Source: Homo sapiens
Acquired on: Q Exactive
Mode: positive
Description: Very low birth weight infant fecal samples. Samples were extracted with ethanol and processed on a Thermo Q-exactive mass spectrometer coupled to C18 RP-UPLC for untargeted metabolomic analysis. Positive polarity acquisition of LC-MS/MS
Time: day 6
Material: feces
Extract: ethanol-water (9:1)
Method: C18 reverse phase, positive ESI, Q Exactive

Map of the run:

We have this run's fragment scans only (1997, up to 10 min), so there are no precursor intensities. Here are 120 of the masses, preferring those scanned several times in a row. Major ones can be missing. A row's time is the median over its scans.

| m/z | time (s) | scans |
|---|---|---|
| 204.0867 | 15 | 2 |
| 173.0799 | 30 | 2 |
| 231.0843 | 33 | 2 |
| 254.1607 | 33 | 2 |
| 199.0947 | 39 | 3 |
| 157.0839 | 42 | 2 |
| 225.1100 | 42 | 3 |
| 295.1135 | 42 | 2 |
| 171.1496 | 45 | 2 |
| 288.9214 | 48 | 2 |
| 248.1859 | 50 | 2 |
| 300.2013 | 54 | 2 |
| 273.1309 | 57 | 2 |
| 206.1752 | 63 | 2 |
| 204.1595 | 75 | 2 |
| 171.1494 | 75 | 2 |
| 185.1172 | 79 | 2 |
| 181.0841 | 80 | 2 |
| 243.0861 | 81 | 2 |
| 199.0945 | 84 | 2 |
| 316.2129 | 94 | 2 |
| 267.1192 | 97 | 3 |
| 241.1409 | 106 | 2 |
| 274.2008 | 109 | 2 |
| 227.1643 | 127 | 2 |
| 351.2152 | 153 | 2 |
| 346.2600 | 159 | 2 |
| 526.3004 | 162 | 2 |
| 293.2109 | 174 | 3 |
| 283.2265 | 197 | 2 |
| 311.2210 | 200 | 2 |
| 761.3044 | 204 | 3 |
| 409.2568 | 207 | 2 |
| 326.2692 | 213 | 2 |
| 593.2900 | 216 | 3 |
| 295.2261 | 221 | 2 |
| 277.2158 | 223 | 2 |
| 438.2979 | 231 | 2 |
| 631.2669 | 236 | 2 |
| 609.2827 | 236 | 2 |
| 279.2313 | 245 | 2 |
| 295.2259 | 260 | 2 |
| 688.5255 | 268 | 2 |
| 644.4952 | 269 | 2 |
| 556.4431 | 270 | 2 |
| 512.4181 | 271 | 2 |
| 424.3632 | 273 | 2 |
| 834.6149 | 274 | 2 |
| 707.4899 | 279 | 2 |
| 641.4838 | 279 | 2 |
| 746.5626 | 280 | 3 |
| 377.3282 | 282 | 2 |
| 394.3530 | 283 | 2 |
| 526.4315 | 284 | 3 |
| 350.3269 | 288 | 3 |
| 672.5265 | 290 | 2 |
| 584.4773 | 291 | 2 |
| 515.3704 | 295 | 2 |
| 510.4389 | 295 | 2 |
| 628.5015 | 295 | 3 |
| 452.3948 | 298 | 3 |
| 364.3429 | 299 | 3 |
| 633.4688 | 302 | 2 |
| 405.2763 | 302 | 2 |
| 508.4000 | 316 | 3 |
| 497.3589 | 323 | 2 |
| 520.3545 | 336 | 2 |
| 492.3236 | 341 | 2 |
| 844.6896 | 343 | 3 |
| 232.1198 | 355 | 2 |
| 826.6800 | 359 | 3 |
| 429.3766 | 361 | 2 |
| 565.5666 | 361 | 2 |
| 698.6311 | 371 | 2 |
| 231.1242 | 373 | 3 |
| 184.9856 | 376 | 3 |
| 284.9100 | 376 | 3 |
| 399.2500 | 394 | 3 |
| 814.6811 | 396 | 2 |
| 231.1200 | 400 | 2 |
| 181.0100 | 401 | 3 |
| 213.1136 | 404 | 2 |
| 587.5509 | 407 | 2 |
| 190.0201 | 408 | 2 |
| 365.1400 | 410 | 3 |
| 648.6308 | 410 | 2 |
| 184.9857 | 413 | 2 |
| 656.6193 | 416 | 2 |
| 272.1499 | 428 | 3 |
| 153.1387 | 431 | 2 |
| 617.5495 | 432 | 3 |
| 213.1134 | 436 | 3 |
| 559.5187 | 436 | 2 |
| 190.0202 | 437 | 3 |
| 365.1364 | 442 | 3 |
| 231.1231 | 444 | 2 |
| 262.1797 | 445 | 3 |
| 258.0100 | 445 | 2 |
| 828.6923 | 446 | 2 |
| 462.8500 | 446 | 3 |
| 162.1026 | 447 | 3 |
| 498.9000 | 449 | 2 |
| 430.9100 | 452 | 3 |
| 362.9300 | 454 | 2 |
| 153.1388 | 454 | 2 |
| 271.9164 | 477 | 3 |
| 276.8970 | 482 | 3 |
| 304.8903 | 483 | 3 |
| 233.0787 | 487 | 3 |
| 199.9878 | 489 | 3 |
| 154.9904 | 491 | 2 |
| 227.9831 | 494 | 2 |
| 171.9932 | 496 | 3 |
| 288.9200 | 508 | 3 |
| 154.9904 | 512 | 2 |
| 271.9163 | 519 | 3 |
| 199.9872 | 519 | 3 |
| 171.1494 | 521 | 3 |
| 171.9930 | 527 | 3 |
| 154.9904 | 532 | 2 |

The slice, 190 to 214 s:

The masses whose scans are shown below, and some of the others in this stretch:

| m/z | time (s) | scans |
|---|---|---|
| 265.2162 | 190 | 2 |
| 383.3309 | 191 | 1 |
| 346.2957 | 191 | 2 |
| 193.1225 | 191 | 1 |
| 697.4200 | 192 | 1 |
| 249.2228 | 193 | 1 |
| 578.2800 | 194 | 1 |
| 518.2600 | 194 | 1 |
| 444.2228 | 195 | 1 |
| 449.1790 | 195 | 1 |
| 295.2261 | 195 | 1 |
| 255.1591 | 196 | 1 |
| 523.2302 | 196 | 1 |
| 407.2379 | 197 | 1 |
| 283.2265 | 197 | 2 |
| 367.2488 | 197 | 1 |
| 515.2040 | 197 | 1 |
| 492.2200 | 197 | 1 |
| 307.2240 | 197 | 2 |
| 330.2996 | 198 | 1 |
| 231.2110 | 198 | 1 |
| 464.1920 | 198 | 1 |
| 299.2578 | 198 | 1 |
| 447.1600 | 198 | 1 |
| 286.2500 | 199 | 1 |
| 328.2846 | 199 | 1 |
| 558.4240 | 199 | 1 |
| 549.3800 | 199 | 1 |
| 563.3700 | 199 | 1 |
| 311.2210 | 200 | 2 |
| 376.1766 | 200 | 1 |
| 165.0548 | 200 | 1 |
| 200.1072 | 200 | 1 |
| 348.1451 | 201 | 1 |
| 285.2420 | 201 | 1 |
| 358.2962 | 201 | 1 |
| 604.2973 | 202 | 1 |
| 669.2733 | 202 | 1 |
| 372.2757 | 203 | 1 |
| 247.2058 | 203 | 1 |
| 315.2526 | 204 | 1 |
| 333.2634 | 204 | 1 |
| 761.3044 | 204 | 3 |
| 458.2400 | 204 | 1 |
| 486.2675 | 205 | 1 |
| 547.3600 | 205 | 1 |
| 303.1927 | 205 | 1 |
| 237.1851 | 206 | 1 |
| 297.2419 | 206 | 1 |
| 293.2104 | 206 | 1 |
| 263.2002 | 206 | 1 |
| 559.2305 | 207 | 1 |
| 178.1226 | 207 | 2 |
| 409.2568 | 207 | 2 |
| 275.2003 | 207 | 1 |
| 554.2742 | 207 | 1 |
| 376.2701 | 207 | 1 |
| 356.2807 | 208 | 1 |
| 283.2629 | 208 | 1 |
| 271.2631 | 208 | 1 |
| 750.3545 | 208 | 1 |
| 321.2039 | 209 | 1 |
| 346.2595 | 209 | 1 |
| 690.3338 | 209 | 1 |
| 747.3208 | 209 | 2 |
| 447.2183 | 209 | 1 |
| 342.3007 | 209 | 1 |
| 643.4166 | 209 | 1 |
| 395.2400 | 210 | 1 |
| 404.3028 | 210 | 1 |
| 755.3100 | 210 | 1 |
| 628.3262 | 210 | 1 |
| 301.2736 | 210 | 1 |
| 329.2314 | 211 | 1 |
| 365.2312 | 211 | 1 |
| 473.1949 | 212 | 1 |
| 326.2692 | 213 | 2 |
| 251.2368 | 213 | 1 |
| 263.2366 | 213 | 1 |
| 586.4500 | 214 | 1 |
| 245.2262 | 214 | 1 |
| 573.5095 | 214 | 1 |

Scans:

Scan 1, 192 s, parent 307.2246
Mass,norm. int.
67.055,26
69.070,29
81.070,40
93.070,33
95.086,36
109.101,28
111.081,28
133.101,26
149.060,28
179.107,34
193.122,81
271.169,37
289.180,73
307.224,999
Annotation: By mass alone: 133.101 C10H13+, 109.101 C8H13+, 95.086 C7H11+, 93.070 C7H9+, 81.070 C6H9+, 69.070 C5H9+, 67.055 C5H7+.

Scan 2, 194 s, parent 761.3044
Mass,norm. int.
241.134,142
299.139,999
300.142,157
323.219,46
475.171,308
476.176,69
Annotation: Likely formula C39H44N4O12 ([M+H]+, ion C39H45N4O12+).
Chance of each structure for C39H44N4O12 [M+H]+: Bilirubin glucuronide, C=CC1=C(C)C(=Cc2[nH]c(Cc3[nH]c(C=C4NC(=O)C(C)=C4C=C)c(C)c3CCC(=O)O)c(CCC(=O)OC3OC(C(=O)O)C(O)C(O)C3O)c2C)NC1=O 0.25; mono(glucosyluronic acid)bilirubin, C=CC1=C(C)C(=Cc2[nH]c(Cc3[nH]c(C=C4NC(=O)C(C)=C4C=C)c(C)c3CCC(=O)OC3OC(C(=O)O)C(O)C(O)C3O)c(CCC(=O)O)c2C)NC1=O 0.21; C=CC1=C(C)C(=Cc2[nH]c(Cc3[nH]c(C=C4NC(=O)C(C)=C4C=C)c(C)c3CCC(=O)O)c(CCC(=O)OC3C(O)OC(C(=O)O)C(O)C3O)c2C)NC1=O 0.06; none of these 0.48
Annotated peaks: 323.219: C14H31N2O6+; 299.139: C17H19N2O3+; 241.134: C15H17N2O+

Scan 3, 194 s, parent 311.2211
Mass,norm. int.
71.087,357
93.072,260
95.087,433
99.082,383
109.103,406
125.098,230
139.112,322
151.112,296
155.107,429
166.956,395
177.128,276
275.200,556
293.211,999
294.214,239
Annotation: Composition C18H31O4+; not identified further. This scan alone may not settle the call. Much of the strong signal is not assigned to this ion.

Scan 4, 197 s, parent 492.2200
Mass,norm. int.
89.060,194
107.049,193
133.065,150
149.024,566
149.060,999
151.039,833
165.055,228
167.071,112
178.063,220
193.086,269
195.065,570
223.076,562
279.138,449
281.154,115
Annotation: Likely formula C25H30O9 ([M+NH4]+, ion C25H34NO9+). This scan alone may not settle the call.
Annotated peaks: 281.154: C19H21O2+; 279.138: C19H19O2+; 223.076: C15H11O2+; 195.065: C10H11O4+; 193.086: C11H13O3+; 178.063: C10H10O3+•; 167.071: C9H11O3+; 165.055: C9H9O3+; 151.039: C8H7O3+; 149.060: C9H9O2+; 149.024: C8H5O3+; 133.065: C9H9O+; 107.049: C7H7O+; 89.060: C4H9O2+

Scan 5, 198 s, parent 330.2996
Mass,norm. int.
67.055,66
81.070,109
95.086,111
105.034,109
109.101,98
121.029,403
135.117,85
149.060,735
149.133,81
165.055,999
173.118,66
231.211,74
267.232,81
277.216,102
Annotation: Tentative composition C19H40NO3+.

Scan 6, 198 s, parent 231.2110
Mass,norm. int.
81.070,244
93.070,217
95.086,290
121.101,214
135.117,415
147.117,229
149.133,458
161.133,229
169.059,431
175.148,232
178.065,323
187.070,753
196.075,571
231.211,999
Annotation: Tentative composition C17H27+.
Annotated peaks: 231.211: C17H27+ precursor; 175.148: C13H19+ (loss of C4H8); 161.133: C12H17+ (loss of C5H10); 149.133: C11H17+ (loss of C6H10); 147.117: C11H15+ (loss of C6H12); 135.117: C10H15+ (loss of C7H12); 121.101: C9H13+; 95.086: C7H11+; 93.070: C7H9+; 81.070: C6H9+

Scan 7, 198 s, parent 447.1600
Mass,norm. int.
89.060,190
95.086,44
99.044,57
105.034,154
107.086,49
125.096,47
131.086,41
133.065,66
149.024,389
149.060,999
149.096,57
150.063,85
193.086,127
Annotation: By mass alone: 89.060 C4H9O2+. Commonly read as 89.060 (polyethylene glycol unit), though other structures fit. Ranked ion formulas (unconfirmed): C18H27N2O11+ 0.28.

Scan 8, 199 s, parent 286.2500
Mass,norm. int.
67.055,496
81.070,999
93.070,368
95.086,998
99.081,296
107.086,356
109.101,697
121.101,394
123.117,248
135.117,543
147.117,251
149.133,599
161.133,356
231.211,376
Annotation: By mass alone: 149.133 C11H17+, 135.117 C10H15+, 123.117 C9H15+, 121.101 C9H13+, 109.101 C8H13+, 107.086 C8H11+, 95.086 C7H11+, 93.070 C7H9+, 81.070 C6H9+, 67.055 C5H7+.

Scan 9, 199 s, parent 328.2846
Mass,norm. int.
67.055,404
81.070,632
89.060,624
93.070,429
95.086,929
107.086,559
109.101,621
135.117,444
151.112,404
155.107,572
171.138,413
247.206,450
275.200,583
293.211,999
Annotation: Likely formula C19H34O3 ([M+NH4]+, ion C19H38NO3+).
Annotated peaks: 247.206: C17H27O+; 171.138: C10H19O2+; 155.107: C9H15O2+; 151.112: C10H15O+; 135.117: C10H15+; 109.101: C8H13+; 107.086: C8H11+; 95.086: C7H11+; 93.070: C7H9+; 81.070: C6H9+; 67.055: C5H7+

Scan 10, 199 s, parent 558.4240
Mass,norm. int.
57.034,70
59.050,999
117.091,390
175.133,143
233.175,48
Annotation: [M+NH4]+ of C27H56O10, probably PPG (9), CC(O)COC(C)COC(C)COC(C)COC(C)COC(C)COC(C)COC(C)COC(C)CO.
Chance of each structure for C27H56O10 [M+NH4]+: PPG (9), CC(O)COC(C)COC(C)COC(C)COC(C)COC(C)COC(C)COC(C)COC(C)CO 0.89; none of these 0.11
Annotated peaks: 233.175: C12H25O4+; 175.133: C9H19O3+; 117.091: C6H13O2+; 59.050: C3H7O+; 57.034: C3H5O+

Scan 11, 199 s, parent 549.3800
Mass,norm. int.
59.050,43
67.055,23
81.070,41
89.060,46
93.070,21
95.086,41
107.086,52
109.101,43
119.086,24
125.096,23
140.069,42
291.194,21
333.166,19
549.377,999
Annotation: Ranked ion formulas (unconfirmed): C32H53O7+ 0.64. The first would be C32H52O7 as [M+H]+. Under C32H53O7+: fragment formulas: 291.194 C18H27O3+, 125.096 C8H13O+, 119.086 C9H11+, 109.101 C8H13+, 107.086 C8H11+, 95.086 C7H11+, 93.070 C7H9+, 81.070 C6H9+, 67.055 C5H7+, 59.050 C3H7O+.

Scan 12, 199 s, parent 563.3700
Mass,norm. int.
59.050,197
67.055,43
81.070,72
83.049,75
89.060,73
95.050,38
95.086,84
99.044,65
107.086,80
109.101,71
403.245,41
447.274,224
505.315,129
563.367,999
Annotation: By mass alone: 109.101 C8H13+, 107.086 C8H11+, 95.086 C7H11+, 89.060 C4H9O2+, 81.070 C6H9+, 67.055 C5H7+, 59.050 C3H7O+. Commonly read as 89.060 (polyethylene glycol unit), though other structures fit. Ranked ion formulas (unconfirmed): C31H51N2O7+ 0.18.

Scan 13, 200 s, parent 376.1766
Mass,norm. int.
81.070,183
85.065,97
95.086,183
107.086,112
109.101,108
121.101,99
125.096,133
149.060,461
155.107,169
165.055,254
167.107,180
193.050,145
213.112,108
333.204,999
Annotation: Tentative composition C20H26NO6+. This scan alone may not settle the call.
Annotated peaks: 213.112: C11H17O4+; 193.050: C10H9O4+; 167.107: C10H15O2+; 165.055: C9H9O3+; 155.107: C9H15O2+; 149.060: C9H9O2+; 125.096: C8H13O+; 121.101: C9H13+; 109.101: C8H13+; 107.086: C8H11+; 95.086: C7H11+; 85.065: C5H9O+; 81.070: C6H9+

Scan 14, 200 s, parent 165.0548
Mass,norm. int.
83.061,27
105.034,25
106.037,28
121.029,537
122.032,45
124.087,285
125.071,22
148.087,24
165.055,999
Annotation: Tentative composition C9H9O3+.
Annotated peaks: 165.055: C9H9O3+ precursor; 121.029: C7H5O2+ (loss of C2H4O); 105.034: C7H5O+ (loss of C2H4O2)

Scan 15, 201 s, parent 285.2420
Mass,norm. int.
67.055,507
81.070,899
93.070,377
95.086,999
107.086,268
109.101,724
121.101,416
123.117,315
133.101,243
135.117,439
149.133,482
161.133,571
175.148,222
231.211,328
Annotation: Level 3: related to FA 18:2;O, with -C (-12.0000 Da). 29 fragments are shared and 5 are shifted. So [M+H]+ of C17H32O3. The scaffold is a hypothesis.
Annotated peaks: 231.211: C17H27+ (loss of 3 H2O); 149.133: C11H17+; 135.117: C10H15+; 133.101: C10H13+; 123.117: C9H15+; 121.101: C9H13+; 109.101: C8H13+; 107.086: C8H11+; 95.086: C7H11+; 93.070: C7H9+; 81.070: C6H9+; 67.055: C5H7+

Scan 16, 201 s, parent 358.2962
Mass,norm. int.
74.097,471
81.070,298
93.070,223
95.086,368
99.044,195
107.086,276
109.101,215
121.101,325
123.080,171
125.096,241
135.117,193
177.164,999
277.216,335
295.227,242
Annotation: Composition C20H40NO4+; not identified further.
Annotated peaks: 295.227: C18H31O3+; 277.216: C18H29O2+; 177.164: C13H21+; 135.117: C10H15+; 125.096: C8H13O+; 123.080: C8H11O+; 121.101: C9H13+; 109.101: C8H13+; 107.086: C8H11+; 99.044: C5H7O2+; 95.086: C7H11+; 93.070: C7H9+; 81.070: C6H9+

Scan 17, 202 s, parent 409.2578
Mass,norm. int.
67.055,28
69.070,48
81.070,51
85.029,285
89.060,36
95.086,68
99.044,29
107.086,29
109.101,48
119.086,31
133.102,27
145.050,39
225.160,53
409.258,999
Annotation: Ranked ion formulas (unconfirmed): C23H37O6+ 0.60. Under C23H37O6+: assigned product ions: 145.050 C6H9O4+, 133.102 C10H13+, 119.086 C9H11+, 109.101 C8H13+, 107.086 C8H11+, 99.044 C5H7O2+, 95.086 C7H11+, 85.029 C4H5O2+, 81.070 C6H9+, 69.070 C5H9+, 67.055 C5H7+.

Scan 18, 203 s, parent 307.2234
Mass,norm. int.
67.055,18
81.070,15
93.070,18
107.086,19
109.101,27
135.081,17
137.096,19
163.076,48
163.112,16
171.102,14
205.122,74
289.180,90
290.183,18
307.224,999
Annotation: Elutes with scan 15, and the two masses fit one molecule, C17H32O3, as [M+H]+ there and [M+Na]+ here. Going by this scan only: By mass alone: 109.101 C8H13+, 107.086 C8H11+, 93.070 C7H9+, 81.070 C6H9+, 67.055 C5H7+.

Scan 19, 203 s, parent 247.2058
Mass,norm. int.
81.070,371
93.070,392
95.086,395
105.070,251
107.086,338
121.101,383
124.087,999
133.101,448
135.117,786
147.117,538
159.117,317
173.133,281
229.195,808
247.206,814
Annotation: Composition C17H27O+; not identified further.
Annotated peaks: 247.206: C17H27O+ precursor; 229.195: C17H25+ (loss of H2O); 173.133: C13H17+ (loss of C4H10O); 159.117: C12H15+ (loss of C5H12O); 147.117: C11H15+; 135.117: C10H15+; 133.101: C10H13+; 121.101: C9H13+; 107.086: C8H11+; 105.070: C8H9+; 95.086: C7H11+; 93.070: C7H9+; 81.070: C6H9+

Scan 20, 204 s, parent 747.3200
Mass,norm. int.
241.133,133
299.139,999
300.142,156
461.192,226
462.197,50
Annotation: [M+H]+ of C39H46N4O11; a weak lead is C=CC1=C(C)C(=Cc2[nH]c(Cc3[nH]c(C=C4NC(=O)C(C)=C4C=C)c(C)c3CCC(=O)OCC3OC(O)C(O)C(O)C3O)c(CCC(=O)O)c2C)NC1=O or something close to it.
Chance of each structure for C39H46N4O11 [M+H]+: C=CC1=C(C)C(=Cc2[nH]c(Cc3[nH]c(C=C4NC(=O)C(C)=C4C=C)c(C)c3CCC(=O)OCC3OC(O)C(O)C(O)C3O)c(CCC(=O)O)c2C)NC1=O 0.08; C=CC1=C(C)C(=Cc2[nH]c(Cc3[nH]c(C=C4NC(=O)C(C)=C4C=C)c(C)c3CCC(=O)O)c(CCC(=O)OC3OC(CO)C(O)C(O)C3O)c2C)NC1=O 0.08; C=CC1=C(C)C(=Cc2[nH]c(Cc3[nH]c(C=C4NC(=O)C(C)=C4C=C)c(C)c3CCC(=O)O)c(CCC(=O)OC3C(O)OC(CO)C(O)C3O)c2C)NC1=O (in silico) 0.03; none of these 0.81
Annotated peaks: 461.192: C23H29N2O8+; 299.139: C17H19N2O3+; 241.133: C15H17N2O+

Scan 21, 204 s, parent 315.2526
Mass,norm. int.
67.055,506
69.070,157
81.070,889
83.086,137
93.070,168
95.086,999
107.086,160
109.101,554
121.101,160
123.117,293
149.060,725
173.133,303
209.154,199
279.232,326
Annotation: Likely formula C18H34O4 ([M+H]+, ion C18H35O4+).
Annotated peaks: 279.232: C18H31O2+ (loss of 2 H2O); 173.133: C13H17+; 123.117: C9H15+; 121.101: C9H13+; 109.101: C8H13+; 107.086: C8H11+; 95.086: C7H11+; 93.070: C7H9+; 83.086: C6H11+; 81.070: C6H9+; 69.070: C5H9+; 67.055: C5H7+

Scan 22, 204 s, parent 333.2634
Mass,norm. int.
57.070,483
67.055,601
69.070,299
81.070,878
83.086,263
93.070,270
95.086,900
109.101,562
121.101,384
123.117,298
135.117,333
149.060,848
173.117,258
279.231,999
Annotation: [M+H]+ of C18H36O5; a weak lead is 9,10,11-trihydroxyoctadecanoic acid, CCCCCCCC(O)C(O)C(O)CCCCCCCC(=O)O or something close to it.
Chance of each structure for C18H36O5 [M+H]+: 9,10,11-trihydroxyoctadecanoic acid, CCCCCCCC(O)C(O)C(O)CCCCCCCC(=O)O 0.12; Isophloionolic acid, O=C(O)CCCCCCCC(O)C(O)CCCCCCCCO 0.05; 9,10,12-trihydroxyoctadecanoic acid, CCCCCCC(O)CC(O)C(O)CCCCCCCC(=O)O 0.03; none of these 0.80
Annotated peaks: 279.231: C18H31O2+ (loss of 3 H2O); 173.117: C9H17O3+; 135.117: C10H15+; 123.117: C9H15+; 121.101: C9H13+; 109.101: C8H13+; 95.086: C7H11+; 93.070: C7H9+; 83.086: C6H11+; 81.070: C6H9+; 69.070: C5H9+; 67.055: C5H7+; 57.070: C4H9+

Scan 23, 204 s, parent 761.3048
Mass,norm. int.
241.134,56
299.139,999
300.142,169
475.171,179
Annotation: [M+H]+ of C39H44N4O12; a weak lead is Bilirubin glucuronide, C=CC1=C(C)C(=Cc2[nH]c(Cc3[nH]c(C=C4NC(=O)C(C)=C4C=C)c(C)c3CCC(=O)O)c(CCC(=O)OC3OC(C(=O)O)C(O)C(O)C3O)c2C)NC1=O or something close to it.
Chance of each structure for C39H44N4O12 [M+H]+: Bilirubin glucuronide, C=CC1=C(C)C(=Cc2[nH]c(Cc3[nH]c(C=C4NC(=O)C(C)=C4C=C)c(C)c3CCC(=O)O)c(CCC(=O)OC3OC(C(=O)O)C(O)C(O)C3O)c2C)NC1=O 0.23; mono(glucosyluronic acid)bilirubin, C=CC1=C(C)C(=Cc2[nH]c(Cc3[nH]c(C=C4NC(=O)C(C)=C4C=C)c(C)c3CCC(=O)OC3OC(C(=O)O)C(O)C(O)C3O)c(CCC(=O)O)c2C)NC1=O 0.21; C=CC1=C(C)C(=Cc2[nH]c(Cc3[nH]c(C=C4NC(=O)C(C)=C4C=C)c(C)c3CCC(=O)O)c(CCC(=O)OC3C(O)C(O)OC(C(=O)O)C3O)c2C)NC1=O 0.03; C=CC1=C(C)C(=Cc2[nH]c(Cc3[nH]c(C=C4NC(=O)C(C)=C4C=C)c(C)c3CCC(=O)O)c(CCC(=O)OC3C(O)OC(C(=O)O)C(O)C3O)c2C)NC1=O 0.03; none of these 0.50
Annotated peaks: 475.171: C23H27N2O9+; 299.139: C17H19N2O3+; 241.134: C15H17N2O+

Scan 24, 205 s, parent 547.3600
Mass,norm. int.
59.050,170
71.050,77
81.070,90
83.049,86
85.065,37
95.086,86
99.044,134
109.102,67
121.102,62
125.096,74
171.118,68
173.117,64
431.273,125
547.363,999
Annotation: By mass alone: 171.118 C13H15+, 121.102 C9H13+, 109.102 C8H13+, 95.086 C7H11+, 81.070 C6H9+, 59.050 C3H7O+. Ranked ion formulas (unconfirmed): C27H51N2O9+ 0.10.

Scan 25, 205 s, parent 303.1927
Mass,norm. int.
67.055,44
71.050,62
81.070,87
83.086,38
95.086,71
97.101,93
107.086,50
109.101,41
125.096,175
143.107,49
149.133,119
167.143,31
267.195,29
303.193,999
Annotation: By mass alone: 149.133 C11H17+, 109.101 C8H13+, 107.086 C8H11+, 97.101 C7H13+, 95.086 C7H11+, 83.086 C6H11+, 81.070 C6H9+, 67.055 C5H7+.

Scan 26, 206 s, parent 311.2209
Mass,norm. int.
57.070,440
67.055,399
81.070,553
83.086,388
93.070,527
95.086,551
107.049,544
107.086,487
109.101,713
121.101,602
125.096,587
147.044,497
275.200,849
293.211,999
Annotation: Composition C18H31O4+; not identified further.
Annotated peaks: 293.211: C18H29O3+ (loss of H2O); 275.200: C18H27O2+ (loss of 2 H2O); 147.044: C9H7O2+; 125.096: C8H13O+; 121.101: C9H13+; 109.101: C8H13+; 107.086: C8H11+; 107.049: C7H7O+; 95.086: C7H11+; 93.070: C7H9+; 83.086: C6H11+; 81.070: C6H9+; 67.055: C5H7+; 57.070: C4H9+

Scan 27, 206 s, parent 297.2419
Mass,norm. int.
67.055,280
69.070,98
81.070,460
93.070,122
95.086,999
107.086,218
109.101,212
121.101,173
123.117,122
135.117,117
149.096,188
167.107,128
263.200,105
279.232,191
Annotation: Appears at about the same time as scan 22, and the two masses fit one molecule, C18H36O5, as [M+H]+ there and [M+H-2H2O]+ here. So this ion is probably C18H33O3+.
Annotated peaks: 279.232: C18H31O2+ (loss of H2O); 263.200: C17H27O2+; 167.107: C10H15O2+; 149.096: C10H13O+; 135.117: C10H15+; 123.117: C9H15+; 121.101: C9H13+; 109.101: C8H13+; 107.086: C8H11+; 95.086: C7H11+; 93.070: C7H9+; 81.070: C6H9+; 69.070: C5H9+; 67.055: C5H7+

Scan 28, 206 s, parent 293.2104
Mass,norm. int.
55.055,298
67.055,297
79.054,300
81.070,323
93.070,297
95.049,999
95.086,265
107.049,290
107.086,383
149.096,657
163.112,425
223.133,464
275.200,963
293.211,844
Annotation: Composition C18H29O3+; not identified further.
Annotated peaks: 293.211: C18H29O3+ precursor; 275.200: C18H27O2+ (loss of H2O); 223.133: C13H19O3+ (loss of C5H10); 163.112: C11H15O+; 149.096: C10H13O+; 107.086: C8H11+; 107.049: C7H7O+; 95.086: C7H11+; 95.049: C6H7O+; 93.070: C7H9+; 81.070: C6H9+; 79.054: C6H7+; 67.055: C5H7+; 55.055: C4H7+

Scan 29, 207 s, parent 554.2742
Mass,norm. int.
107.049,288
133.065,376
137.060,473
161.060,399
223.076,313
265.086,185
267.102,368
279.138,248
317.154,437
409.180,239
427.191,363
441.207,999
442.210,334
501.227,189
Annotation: Likely formula C31H36O8 ([M+NH4]+, ion C31H40NO8+).
Annotated peaks: 501.227: C31H33O6+ (loss of 2 H2O + NH3); 441.207: C29H29O4+; 427.191: C28H27O4+; 409.180: C28H25O3+; 317.154: C22H21O2+; 279.138: C19H19O2+; 267.102: C17H15O3+; 265.086: C17H13O3+; 223.076: C15H11O2+; 161.060: C10H9O2+; 137.060: C8H9O2+; 133.065: C9H9O+; 107.049: C7H7O+

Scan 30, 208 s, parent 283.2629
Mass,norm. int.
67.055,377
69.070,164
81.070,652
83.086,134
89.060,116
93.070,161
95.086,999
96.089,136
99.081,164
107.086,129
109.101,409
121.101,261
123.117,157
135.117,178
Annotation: Likely formula C18H34O2 ([M+H]+, ion C18H35O2+).
Annotated peaks: 135.117: C10H15+; 123.117: C9H15+; 121.101: C9H13+; 109.101: C8H13+; 107.086: C8H11+; 99.081: C6H11O+; 95.086: C7H11+; 93.070: C7H9+; 83.086: C6H11+; 81.070: C6H9+; 69.070: C5H9+; 67.055: C5H7+

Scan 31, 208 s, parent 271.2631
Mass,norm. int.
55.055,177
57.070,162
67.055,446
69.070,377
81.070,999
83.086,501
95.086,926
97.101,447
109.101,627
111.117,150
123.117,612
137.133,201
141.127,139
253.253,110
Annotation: Likely formula C17H34O2 ([M+H]+, ion C17H35O2+).
Annotated peaks: 253.253: C17H33O+ (loss of H2O); 141.127: C9H17O+; 137.133: C10H17+; 123.117: C9H15+; 111.117: C8H15+; 109.101: C8H13+; 97.101: C7H13+; 95.086: C7H11+; 83.086: C6H11+; 81.070: C6H9+; 69.070: C5H9+; 67.055: C5H7+; 57.070: C4H9+; 55.055: C4H7+

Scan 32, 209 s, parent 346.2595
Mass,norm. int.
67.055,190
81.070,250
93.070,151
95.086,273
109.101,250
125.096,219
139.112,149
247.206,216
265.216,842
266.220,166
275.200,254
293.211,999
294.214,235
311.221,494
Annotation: Likely formula C18H32O5 ([M+NH4]+, ion C18H36NO5+).
Annotated peaks: 311.221: C18H31O4+ (loss of H2O + NH3); 293.211: C18H29O3+ (loss of 2 H2O + NH3); 275.200: C18H27O2+; 265.216: C17H29O2+; 247.206: C17H27O+; 139.112: C9H15O+; 125.096: C8H13O+; 109.101: C8H13+; 95.086: C7H11+; 93.070: C7H9+; 81.070: C6H9+; 67.055: C5H7+

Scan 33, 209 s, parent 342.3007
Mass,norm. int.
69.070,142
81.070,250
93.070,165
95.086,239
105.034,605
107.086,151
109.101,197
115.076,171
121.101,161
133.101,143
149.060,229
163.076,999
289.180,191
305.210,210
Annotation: Composition C20H40NO3+; not identified further. Another ion of the same compound would help confirm this.
Annotated peaks: 133.101: C10H13+; 121.101: C9H13+; 115.076: C6H11O2+; 109.101: C8H13+; 107.086: C8H11+; 105.034: C7H5O+; 95.086: C7H11+; 93.070: C7H9+; 81.070: C6H9+; 69.070: C5H9+

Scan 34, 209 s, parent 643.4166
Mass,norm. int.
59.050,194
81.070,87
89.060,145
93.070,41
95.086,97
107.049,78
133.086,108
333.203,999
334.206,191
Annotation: By mass alone: 95.086 C7H11+, 89.060 C4H9O2+, 81.070 C6H9+, 59.050 C3H7O+.

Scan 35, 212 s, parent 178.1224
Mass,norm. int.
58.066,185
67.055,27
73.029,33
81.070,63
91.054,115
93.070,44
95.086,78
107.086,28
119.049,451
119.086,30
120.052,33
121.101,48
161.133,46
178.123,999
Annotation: Composition C11H16NO+; not identified further.
Chance of each structure for C11H16NO [M]+: (3-formylphenyl)methyl-trimethylazanium, C[N+](C)(C)Cc1cccc(C=O)c1 0.34; (2-formylphenyl)methyl-trimethylazanium, C[N+](C)(C)Cc1ccccc1C=O 0.27; trimethyl(phenacyl)azanium, C[N+](C)(C)CC(=O)c1ccccc1 0.16; (4-formylphenyl)methyl-trimethylazanium, C[N+](C)(C)Cc1ccc(C=O)cc1 0.04; none of these 0.19
Annotated peaks: 178.123: C11H16NO+ precursor; 121.101: C9H13+ (loss of C2H3NO); 119.086: C9H11+ (loss of C2H5NO); 119.049: C8H7O+ (loss of C3H9N); 107.086: C8H11+ (loss of C3H5NO); 95.086: C7H11+ (loss of C4H5NO); 93.070: C7H9+ (loss of C4H7NO); 91.054: C7H7+ (loss of C4H9NO); 81.070: C6H9+ (loss of C5H7NO); 67.055: C5H7+; 58.066: C3H8N+

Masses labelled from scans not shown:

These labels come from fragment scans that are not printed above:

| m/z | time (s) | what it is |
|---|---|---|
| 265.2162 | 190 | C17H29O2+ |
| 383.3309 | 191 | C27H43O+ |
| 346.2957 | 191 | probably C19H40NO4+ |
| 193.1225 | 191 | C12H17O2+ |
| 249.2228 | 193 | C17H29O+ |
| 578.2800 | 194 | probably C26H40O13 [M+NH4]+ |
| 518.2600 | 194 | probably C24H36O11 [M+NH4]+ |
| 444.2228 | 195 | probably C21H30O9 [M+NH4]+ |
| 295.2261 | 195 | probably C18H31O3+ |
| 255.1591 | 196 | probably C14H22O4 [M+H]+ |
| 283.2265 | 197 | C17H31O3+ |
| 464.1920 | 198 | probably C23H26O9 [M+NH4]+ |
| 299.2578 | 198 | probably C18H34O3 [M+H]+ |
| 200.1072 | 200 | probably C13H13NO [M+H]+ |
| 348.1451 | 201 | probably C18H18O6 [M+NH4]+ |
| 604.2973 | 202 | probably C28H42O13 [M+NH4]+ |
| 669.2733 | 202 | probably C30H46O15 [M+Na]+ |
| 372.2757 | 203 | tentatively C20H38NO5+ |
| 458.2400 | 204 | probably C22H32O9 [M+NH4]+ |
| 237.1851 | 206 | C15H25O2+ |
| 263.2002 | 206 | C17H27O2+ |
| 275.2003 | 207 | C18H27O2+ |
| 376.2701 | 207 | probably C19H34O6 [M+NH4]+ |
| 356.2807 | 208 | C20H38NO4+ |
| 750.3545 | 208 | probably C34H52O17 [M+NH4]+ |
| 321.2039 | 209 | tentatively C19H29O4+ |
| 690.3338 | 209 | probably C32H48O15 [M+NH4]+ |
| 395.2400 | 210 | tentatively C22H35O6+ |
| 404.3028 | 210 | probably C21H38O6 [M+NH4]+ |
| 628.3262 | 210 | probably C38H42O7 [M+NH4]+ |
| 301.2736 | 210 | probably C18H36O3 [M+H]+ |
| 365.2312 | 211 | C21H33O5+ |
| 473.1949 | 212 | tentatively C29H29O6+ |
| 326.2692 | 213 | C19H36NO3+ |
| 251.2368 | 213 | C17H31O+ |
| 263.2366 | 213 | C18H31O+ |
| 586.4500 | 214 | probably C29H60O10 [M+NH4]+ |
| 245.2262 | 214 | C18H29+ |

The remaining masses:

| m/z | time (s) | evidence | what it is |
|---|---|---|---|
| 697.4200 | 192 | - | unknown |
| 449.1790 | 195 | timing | probably [M+Na]+ of the molecule that gives 444.2228 (C21H30O9) |
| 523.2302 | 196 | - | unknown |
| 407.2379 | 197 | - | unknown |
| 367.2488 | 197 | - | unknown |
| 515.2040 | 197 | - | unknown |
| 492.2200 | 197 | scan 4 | probably C25H30O9 [M+NH4]+ |
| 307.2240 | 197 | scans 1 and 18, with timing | probably [M+Na]+ of the molecule that gives 285.2420 (C17H32O3) |
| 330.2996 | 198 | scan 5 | tentatively C19H40NO3+ |
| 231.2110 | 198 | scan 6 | tentatively C17H27+ |
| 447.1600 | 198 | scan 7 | unknown |
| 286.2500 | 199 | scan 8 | unknown |
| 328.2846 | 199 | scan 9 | probably C19H34O3 [M+NH4]+ |
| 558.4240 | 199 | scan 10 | likely PPG (9), C27H56O10 [M+NH4]+, usually a lab contaminant |
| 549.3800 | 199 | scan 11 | unknown |
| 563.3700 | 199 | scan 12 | unknown |
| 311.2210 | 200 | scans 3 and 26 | probably C18H31O4+ (the spectrum may be mixed) |
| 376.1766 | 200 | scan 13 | tentatively C20H26NO6+ |
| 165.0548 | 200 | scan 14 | tentatively C9H9O3+ |
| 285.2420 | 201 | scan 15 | probably C17H32O3 [M+H]+ |
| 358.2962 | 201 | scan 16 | C20H40NO4+ |
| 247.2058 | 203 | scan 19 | C17H27O+ |
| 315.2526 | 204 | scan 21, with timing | probably [M+H-H2O]+ of the molecule that gives 333.2634 (tentatively 9,10,11-trihydroxyoctadecanoic acid or an isomer) |
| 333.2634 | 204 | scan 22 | tentatively 9,10,11-trihydroxyoctadecanoic acid or an isomer, C18H36O5 [M+H]+ |
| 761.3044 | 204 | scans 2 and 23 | tentatively Bilirubin glucuronide or an isomer, C39H44N4O12 [M+H]+ |
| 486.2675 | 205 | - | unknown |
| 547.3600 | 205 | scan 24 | unknown |
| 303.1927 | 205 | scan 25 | unknown |
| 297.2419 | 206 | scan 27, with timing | probably [M+H-2H2O]+ of the molecule that gives 333.2634 (tentatively 9,10,11-trihydroxyoctadecanoic acid or an isomer) |
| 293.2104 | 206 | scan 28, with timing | probably [M+H-2H2O]+ of the molecule that gives 346.2595 (C18H32O5) |
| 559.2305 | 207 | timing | probably [M+Na]+ of the molecule that gives 554.2742 (C31H36O8) |
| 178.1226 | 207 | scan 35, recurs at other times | C11H16NO+ (perhaps background, or a peak's tail) |
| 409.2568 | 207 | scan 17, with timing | probably [M+Na]+ of the molecule that gives 404.3028 (C21H38O6) |
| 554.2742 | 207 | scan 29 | probably C31H36O8 [M+NH4]+ |
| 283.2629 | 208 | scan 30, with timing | probably [M+H-H2O]+ of the molecule that gives 301.2736 (C18H36O3) |
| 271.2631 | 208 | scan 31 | probably C17H34O2 [M+H]+ |
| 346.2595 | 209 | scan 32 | probably C18H32O5 [M+NH4]+ |
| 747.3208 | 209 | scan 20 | tentatively C=CC1=C(C)C(=Cc2[nH]c(Cc3[nH]c(C=C4NC(=O)C(C)=C4C=C)c(C)c3CCC(=O)OCC3OC(O)C(O)C(O)C3O)c(CCC(=O)O)c2C)NC1=O or an isomer, C39H46N4O11 [M+H]+ |
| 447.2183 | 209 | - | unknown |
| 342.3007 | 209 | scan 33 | probably C20H40NO3+ |
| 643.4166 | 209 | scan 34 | unknown |
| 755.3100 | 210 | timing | probably [M+Na]+ of the molecule that gives 750.3545 (C34H52O17) |
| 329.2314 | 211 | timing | probably [M+H]+ of the molecule that gives 346.2595 (C18H32O5) |
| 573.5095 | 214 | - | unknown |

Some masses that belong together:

- At 195 s, 2 masses probably come from one molecule, C21H30O9: 444.2228 [M+NH4]+ and 449.1790 [M+Na]+.
- At 201 s, 2 masses probably come from one molecule, C17H32O3: 285.2420 [M+H]+ and 307.2240 [M+Na]+.
- At 204 s, 3 masses probably come from one molecule, tentatively 9,10,11-trihydroxyoctadecanoic acid or an isomer (C18H36O5): 333.2634 [M+H]+, 315.2526 [M+H-H2O]+ and 297.2419 [M+H-2H2O]+.
- At 207 s, 2 masses probably come from one molecule, C31H36O8: 554.2742 [M+NH4]+ and 559.2305 [M+Na]+.
- At 208 s, 2 masses probably come from one molecule, C34H52O17: 750.3545 [M+NH4]+ and 755.3100 [M+Na]+.
- At 209 s, 3 masses probably come from one molecule, C18H32O5: 346.2595 [M+NH4]+, 329.2314 [M+H]+ and 293.2104 [M+H-2H2O]+.
- At 210 s, 2 masses probably come from one molecule, C21H38O6: 404.3028 [M+NH4]+ and 409.2568 [M+Na]+.
- At 210 s, 2 masses probably come from one molecule, C18H36O3: 301.2736 [M+H]+ and 283.2629 [M+H-H2O]+.